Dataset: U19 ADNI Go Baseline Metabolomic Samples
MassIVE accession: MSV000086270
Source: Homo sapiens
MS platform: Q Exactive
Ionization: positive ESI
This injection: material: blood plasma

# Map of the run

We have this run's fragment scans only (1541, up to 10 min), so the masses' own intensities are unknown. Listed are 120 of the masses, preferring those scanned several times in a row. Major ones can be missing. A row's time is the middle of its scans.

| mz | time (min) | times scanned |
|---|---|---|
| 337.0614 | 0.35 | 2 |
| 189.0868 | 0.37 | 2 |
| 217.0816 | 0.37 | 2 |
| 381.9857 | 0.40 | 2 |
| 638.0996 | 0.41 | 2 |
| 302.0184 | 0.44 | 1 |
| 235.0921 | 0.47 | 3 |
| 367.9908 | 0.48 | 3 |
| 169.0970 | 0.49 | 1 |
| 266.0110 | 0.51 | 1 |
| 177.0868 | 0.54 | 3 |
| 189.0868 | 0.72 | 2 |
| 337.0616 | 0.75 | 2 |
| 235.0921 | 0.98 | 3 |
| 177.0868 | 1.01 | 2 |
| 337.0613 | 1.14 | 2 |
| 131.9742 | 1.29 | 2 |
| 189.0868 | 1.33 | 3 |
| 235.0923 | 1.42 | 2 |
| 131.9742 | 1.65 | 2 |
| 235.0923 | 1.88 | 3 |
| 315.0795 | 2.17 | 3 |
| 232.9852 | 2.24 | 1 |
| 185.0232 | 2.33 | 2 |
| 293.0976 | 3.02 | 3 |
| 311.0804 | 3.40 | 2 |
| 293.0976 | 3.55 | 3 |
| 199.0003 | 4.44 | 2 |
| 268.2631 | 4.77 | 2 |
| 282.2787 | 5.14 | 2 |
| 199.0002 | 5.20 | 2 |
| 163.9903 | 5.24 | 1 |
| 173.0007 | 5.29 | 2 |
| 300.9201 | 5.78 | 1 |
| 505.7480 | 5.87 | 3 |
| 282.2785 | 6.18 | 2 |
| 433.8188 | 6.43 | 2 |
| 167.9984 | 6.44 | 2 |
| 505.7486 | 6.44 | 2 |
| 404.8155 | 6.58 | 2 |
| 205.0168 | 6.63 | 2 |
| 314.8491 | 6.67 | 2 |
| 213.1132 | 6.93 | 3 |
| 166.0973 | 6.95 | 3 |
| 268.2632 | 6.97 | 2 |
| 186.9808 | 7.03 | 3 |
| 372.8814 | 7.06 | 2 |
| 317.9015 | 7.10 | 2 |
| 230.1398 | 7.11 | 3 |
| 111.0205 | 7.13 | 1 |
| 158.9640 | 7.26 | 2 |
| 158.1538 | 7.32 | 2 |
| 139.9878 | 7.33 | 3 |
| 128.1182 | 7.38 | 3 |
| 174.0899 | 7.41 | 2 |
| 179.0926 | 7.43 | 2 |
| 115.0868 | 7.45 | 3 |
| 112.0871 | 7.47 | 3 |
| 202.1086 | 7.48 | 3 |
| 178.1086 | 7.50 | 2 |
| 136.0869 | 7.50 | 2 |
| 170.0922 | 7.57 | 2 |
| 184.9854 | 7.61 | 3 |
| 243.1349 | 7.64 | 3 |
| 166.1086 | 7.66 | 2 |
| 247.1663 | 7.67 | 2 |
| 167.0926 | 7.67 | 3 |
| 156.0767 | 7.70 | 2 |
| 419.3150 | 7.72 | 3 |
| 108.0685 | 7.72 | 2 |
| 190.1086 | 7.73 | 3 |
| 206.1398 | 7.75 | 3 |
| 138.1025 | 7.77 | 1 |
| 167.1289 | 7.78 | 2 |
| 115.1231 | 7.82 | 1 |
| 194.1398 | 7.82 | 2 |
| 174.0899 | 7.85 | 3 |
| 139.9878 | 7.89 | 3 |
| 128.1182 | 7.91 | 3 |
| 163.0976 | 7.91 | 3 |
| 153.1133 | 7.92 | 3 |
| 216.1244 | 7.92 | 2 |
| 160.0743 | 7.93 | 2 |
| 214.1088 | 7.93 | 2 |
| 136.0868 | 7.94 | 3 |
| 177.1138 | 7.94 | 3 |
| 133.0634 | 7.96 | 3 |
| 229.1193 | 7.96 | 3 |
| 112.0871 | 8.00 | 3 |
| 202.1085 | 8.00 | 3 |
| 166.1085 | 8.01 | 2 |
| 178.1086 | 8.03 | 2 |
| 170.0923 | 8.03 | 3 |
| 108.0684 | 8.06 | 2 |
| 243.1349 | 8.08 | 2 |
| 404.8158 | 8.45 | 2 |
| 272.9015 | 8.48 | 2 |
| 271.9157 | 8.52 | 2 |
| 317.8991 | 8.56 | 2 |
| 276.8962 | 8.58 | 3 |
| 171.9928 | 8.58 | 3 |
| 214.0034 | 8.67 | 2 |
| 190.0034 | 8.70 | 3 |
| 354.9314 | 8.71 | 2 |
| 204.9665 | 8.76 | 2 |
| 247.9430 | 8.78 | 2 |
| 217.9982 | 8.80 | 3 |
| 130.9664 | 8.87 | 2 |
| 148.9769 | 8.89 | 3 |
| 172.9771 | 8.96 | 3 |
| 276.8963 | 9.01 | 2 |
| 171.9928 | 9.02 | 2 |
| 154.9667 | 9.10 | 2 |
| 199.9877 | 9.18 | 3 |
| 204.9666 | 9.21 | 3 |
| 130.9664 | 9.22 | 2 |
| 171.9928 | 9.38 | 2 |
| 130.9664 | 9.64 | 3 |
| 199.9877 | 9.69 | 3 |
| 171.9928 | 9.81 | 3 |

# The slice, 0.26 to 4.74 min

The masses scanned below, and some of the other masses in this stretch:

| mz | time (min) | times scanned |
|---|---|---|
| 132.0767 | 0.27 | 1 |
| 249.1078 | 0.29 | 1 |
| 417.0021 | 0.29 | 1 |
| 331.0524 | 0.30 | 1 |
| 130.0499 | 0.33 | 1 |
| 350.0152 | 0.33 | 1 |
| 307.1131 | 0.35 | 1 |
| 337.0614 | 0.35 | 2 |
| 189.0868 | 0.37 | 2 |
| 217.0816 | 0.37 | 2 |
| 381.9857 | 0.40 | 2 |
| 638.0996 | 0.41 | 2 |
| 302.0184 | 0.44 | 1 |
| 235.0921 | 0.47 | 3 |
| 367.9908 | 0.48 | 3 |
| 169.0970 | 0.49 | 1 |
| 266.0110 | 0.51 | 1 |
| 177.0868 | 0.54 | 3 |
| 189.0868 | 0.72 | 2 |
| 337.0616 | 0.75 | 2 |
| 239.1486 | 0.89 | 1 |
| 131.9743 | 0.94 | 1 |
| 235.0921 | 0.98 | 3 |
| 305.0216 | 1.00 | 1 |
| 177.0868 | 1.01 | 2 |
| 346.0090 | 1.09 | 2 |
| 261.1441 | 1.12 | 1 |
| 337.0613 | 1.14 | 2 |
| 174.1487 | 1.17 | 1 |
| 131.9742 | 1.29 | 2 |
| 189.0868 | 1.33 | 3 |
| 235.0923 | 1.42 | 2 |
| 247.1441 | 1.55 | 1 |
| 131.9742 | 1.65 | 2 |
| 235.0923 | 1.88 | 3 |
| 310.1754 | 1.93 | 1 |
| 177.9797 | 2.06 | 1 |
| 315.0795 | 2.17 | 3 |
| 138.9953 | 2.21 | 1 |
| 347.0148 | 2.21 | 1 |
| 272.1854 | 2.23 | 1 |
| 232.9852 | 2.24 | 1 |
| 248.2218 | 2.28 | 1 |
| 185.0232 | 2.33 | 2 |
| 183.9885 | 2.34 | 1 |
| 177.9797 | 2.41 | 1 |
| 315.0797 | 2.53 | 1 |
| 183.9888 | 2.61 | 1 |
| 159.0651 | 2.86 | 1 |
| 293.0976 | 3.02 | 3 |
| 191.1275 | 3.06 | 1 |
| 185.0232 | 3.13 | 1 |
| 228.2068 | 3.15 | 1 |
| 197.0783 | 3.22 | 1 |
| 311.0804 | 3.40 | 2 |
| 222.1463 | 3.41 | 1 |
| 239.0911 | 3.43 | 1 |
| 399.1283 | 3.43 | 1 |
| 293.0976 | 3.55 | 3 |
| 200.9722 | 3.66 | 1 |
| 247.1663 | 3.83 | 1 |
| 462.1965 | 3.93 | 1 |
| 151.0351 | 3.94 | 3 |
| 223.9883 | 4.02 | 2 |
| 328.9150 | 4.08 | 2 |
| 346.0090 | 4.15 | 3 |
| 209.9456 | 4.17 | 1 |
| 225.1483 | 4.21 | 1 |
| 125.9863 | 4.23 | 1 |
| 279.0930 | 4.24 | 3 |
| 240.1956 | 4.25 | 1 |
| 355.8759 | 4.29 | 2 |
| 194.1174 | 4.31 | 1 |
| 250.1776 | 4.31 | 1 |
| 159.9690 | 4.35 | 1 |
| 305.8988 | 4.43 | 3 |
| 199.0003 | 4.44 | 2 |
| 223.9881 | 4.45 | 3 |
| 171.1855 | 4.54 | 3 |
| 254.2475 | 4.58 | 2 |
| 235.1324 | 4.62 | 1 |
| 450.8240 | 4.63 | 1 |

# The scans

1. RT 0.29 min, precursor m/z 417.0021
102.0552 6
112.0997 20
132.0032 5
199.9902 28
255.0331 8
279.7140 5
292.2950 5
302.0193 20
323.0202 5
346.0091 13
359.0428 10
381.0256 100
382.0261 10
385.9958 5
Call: Losses from the precursor: HCl to 381.0256. Fragments with one fitting formula: 102.0552 C4H8NO2+.

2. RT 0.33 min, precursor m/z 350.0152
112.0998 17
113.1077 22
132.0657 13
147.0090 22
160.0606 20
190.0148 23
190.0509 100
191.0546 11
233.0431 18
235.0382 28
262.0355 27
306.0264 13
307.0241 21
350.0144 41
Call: Losses from the precursor: CO2 to 306.0264. Fragments with one fitting formula: 132.0657 C5H10NO3+, 113.1077 C6H13N2+.

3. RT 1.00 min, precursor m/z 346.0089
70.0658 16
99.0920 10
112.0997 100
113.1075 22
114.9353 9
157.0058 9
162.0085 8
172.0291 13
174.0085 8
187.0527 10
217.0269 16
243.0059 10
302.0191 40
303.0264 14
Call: Losses from the precursor: CO2 to 302.0191. Fragments with one fitting formula: 113.1075 C6H13N2+, 99.0920 C5H11N2+.

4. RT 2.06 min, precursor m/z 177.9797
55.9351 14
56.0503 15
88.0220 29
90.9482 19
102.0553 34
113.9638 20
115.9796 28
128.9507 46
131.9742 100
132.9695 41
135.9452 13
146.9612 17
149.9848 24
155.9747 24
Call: Likely inorganic or metal-containing ion. Confidence 0.80.

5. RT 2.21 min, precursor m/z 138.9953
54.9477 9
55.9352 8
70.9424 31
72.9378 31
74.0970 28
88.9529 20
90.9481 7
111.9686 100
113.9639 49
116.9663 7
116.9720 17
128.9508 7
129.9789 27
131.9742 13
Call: Likely inorganic or metal-containing ion. Confidence 0.80.

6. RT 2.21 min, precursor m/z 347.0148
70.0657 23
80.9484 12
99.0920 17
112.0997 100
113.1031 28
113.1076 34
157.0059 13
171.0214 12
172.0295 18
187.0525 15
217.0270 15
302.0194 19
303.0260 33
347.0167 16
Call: Losses from the precursor: CO2 to 303.0260. Fragments with one fitting formula: 113.1076 C6H13N2+, 99.0920 C5H11N2+.

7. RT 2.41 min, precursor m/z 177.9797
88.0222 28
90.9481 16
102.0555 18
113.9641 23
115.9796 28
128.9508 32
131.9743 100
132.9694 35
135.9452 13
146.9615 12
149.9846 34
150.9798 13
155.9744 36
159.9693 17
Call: Likely inorganic or metal-containing ion. Confidence 0.80.

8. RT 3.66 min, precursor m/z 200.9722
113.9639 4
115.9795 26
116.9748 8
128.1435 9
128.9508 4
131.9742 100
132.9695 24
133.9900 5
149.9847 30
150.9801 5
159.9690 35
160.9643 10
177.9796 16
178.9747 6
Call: Likely inorganic or metal-containing ion. Confidence 0.80.

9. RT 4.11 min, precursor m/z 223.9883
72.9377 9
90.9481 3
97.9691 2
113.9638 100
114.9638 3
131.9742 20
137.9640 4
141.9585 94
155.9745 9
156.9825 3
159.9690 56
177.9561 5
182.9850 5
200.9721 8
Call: Likely inorganic or metal-containing ion. Confidence 0.80.

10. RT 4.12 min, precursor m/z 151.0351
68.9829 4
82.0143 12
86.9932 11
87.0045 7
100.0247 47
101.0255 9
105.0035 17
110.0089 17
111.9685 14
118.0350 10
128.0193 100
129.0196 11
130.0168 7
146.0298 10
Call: Likely magnesium adduct ion: MgC5H7N2O2+. Confidence 0.79.

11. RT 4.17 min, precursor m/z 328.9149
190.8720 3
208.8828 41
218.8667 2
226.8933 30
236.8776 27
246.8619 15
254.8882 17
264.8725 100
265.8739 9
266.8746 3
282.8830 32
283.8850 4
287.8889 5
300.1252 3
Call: Likely inorganic or metal-containing ion. Confidence 0.80.

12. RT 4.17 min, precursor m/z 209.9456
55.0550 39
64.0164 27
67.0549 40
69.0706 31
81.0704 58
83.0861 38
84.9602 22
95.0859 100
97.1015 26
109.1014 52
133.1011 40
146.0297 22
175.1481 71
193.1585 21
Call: Unassigned.

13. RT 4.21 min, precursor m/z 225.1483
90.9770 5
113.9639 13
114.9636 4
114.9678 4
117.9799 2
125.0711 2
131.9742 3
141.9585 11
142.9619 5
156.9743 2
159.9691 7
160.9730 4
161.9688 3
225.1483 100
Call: The ion is C13H21O3+. This scan alone may not settle the call.

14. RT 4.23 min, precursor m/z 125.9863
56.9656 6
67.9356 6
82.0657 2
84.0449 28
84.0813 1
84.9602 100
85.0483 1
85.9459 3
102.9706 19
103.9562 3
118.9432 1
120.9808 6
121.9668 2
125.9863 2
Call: Likely calcium adduct ion: CaC3H4NO2+. Confidence 0.65.

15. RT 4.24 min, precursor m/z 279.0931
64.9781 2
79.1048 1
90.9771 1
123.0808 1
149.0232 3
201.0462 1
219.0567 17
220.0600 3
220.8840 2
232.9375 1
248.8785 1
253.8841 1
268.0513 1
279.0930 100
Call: The ion is C18H16OP+.

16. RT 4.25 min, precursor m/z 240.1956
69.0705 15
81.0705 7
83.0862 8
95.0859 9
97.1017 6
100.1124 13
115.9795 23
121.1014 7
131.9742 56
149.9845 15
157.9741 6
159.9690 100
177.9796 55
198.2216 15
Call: Ion formula probably C14H26NO2+. Much of the strong signal is not assigned to this ion.

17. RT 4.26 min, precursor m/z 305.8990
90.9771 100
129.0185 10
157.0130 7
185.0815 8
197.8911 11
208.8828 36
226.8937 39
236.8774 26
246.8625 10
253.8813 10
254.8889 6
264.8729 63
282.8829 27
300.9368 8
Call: Likely inorganic or metal-containing ion. This scan alone may not settle the call. Confidence 0.78.

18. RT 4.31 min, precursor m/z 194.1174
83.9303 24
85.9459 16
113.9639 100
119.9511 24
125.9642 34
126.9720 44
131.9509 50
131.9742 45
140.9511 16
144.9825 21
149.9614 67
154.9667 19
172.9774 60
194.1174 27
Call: The ion is C11H16NO2+. This scan alone may not settle the call. Much of the strong signal is not assigned to this ion.

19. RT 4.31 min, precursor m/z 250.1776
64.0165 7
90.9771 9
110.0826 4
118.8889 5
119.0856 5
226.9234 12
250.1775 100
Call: The ion is C13H25NNaO2+. This ion alone may not settle the call.

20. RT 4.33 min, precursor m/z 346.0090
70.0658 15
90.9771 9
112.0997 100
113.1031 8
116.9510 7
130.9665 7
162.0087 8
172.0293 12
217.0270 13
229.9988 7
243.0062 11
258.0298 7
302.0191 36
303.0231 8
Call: Likely iron adduct ion: FeC10H14N2O8+. This scan alone may not settle the call. Confidence 0.70.

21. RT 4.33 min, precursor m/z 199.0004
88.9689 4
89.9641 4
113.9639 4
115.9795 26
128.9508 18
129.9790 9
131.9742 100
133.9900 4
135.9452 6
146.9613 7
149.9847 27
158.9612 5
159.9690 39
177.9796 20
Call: Likely inorganic or metal-containing ion. Confidence 0.80.

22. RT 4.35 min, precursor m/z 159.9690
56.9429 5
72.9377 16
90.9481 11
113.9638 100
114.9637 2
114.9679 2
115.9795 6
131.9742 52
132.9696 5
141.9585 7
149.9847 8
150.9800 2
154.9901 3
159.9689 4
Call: Likely inorganic or metal-containing ion. Confidence 0.80.

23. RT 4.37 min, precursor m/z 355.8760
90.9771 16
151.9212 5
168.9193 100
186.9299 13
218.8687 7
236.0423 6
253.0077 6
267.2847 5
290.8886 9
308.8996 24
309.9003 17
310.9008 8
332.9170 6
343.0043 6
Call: Likely inorganic or metal-containing ion. Confidence 0.80.

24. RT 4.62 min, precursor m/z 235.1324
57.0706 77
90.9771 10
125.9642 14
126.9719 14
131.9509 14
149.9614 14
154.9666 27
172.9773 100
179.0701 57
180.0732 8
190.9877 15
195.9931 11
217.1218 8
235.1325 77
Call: Ion formula probably C14H19O3+. Much of the strong signal is not assigned to this ion.

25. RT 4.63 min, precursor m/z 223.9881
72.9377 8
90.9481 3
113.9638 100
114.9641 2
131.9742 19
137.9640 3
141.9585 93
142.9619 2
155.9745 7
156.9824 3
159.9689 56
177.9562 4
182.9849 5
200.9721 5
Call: Likely inorganic or metal-containing ion. Confidence 0.80.

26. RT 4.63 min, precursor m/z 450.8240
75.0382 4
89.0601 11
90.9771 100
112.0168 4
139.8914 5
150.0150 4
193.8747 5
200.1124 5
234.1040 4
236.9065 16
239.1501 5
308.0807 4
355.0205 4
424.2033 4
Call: Likely inorganic or metal-containing ion. Confidence 0.80.

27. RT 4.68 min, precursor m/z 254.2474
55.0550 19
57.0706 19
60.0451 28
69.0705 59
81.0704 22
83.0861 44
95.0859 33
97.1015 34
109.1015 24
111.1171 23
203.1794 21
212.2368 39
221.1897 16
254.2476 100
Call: Likely formula C16H31NO ([M+H]+, ion C16H32NO+). Confidence 0.85.
Assigned peaks: 55.0550 C4H7+; 57.0706 C4H9+; 60.0451 C2H6NO+; 69.0705 C5H9+; 81.0704 C6H9+; 83.0861 C6H11+; 95.0859 C7H11+; 97.1015 C7H13+; 109.1015 C8H13+; 111.1171 C8H15+; 212.2368 C14H30N+ (loss of C2H2O); 254.2476 C16H32NO+ (precursor)
Candidates for C16H31NO [M+H]+, with the chance of each: 0.16 N-[(E)-tetradec-2-enyl]acetamide, CCCCCCCCCCCC=CCNC(C)=O; 0.84 other

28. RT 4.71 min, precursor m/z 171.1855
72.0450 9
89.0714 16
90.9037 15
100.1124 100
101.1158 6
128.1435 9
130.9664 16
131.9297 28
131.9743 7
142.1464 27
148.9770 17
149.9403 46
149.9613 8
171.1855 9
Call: The ion is C10H23N2+. This scan alone may not settle the call.

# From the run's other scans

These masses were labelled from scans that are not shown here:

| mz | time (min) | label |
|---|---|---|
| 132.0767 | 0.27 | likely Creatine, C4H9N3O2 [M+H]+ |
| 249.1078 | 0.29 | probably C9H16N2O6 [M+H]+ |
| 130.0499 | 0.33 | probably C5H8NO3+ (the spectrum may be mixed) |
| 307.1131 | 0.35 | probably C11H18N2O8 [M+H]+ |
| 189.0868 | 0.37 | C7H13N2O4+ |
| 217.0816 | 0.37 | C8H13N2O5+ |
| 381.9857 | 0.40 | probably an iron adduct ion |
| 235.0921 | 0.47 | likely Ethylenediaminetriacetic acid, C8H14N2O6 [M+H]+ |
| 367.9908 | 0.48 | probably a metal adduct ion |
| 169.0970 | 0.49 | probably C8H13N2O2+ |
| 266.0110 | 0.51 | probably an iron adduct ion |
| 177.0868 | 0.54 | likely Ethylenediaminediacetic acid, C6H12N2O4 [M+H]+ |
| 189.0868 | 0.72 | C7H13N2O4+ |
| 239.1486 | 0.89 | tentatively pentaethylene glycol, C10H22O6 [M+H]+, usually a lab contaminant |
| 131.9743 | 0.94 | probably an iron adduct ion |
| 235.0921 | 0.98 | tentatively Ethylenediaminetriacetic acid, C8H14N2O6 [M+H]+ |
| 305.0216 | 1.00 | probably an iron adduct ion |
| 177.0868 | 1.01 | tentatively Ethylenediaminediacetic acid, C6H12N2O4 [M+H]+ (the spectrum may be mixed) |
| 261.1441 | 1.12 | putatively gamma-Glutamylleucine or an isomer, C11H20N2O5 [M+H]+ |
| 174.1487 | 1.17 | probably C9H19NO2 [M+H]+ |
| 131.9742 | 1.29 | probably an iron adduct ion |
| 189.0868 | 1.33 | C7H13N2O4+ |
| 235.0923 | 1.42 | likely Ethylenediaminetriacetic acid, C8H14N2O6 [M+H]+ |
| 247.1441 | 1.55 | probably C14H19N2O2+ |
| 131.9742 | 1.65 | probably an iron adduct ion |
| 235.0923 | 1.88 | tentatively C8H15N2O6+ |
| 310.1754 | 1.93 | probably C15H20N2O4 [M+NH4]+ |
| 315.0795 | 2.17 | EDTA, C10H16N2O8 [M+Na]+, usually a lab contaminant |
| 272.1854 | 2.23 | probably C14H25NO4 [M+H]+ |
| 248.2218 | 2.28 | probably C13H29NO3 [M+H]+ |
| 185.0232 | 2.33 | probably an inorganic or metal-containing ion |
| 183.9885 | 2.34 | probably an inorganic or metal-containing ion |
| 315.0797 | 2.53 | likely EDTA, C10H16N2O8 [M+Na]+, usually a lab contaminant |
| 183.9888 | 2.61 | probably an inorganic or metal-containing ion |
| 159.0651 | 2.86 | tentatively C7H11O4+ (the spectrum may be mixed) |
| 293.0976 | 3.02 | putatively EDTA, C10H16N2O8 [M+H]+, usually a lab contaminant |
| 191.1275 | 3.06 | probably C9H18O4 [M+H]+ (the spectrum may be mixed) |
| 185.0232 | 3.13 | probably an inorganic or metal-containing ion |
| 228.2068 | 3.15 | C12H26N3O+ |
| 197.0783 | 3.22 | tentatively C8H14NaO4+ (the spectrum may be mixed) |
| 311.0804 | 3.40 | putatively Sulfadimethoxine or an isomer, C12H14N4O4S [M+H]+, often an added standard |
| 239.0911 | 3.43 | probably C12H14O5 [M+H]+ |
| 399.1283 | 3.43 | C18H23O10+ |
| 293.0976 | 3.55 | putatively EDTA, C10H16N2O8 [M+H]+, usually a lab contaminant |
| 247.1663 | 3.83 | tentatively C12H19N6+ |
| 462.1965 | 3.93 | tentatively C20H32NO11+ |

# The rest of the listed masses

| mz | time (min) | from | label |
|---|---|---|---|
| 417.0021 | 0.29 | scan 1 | unassigned |
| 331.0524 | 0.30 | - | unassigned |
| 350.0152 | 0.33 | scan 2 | unassigned |
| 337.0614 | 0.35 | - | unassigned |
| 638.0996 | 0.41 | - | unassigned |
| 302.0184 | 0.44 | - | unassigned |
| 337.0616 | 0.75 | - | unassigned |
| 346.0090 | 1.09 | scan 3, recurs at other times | unassigned (perhaps background, or a peak's tail) |
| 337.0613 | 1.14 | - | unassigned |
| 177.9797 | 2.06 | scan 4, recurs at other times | probably an inorganic or metal-containing ion (perhaps background, or a peak's tail) |
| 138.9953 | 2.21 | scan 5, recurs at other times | probably an inorganic or metal-containing ion (perhaps background, or a peak's tail) |
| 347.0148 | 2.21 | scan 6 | unassigned |
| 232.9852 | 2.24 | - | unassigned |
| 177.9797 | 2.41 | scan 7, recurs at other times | probably an inorganic or metal-containing ion (perhaps background, or a peak's tail) |
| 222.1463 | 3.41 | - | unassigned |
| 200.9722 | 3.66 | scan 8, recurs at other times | probably an inorganic or metal-containing ion (perhaps background, or a peak's tail) |
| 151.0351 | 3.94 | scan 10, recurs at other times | probably a magnesium adduct ion (perhaps background, or a peak's tail) |
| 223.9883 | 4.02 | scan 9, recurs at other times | probably an inorganic or metal-containing ion (perhaps background, or a peak's tail) |
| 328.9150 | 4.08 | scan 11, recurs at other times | probably an inorganic or metal-containing ion (perhaps background, or a peak's tail) |
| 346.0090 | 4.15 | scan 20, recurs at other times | probably an iron adduct ion (perhaps background, or a peak's tail) |
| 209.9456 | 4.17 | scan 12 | unassigned |
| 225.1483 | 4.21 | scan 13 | probably C13H21O3+ |
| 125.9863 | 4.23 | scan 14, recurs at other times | probably a calcium adduct ion (perhaps background, or a peak's tail) |
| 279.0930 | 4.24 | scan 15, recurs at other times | probably C18H16OP+ (perhaps background, or a peak's tail) |
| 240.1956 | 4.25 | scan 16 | tentatively C14H26NO2+ (the spectrum may be mixed) |
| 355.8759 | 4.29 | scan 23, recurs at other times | probably an inorganic or metal-containing ion (perhaps background, or a peak's tail) |
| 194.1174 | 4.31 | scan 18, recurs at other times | probably C11H16NO2+ (the spectrum may be mixed) (perhaps background, or a peak's tail) |
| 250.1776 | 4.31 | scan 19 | probably C13H25NNaO2+ |
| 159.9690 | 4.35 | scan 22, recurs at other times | probably an inorganic or metal-containing ion (perhaps background, or a peak's tail) |
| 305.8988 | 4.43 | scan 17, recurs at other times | probably an inorganic or metal-containing ion (perhaps background, or a peak's tail) |
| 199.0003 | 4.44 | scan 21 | probably an inorganic or metal-containing ion |
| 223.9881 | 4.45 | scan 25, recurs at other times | probably an inorganic or metal-containing ion (perhaps background, or a peak's tail) |
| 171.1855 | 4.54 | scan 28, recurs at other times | probably C10H23N2+ (perhaps background, or a peak's tail) |
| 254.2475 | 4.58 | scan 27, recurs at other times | probably C16H31NO [M+H]+ (perhaps background, or a peak's tail) |
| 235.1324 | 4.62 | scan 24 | tentatively C14H19O3+ (the spectrum may be mixed) |
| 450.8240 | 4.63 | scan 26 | probably an inorganic or metal-containing ion |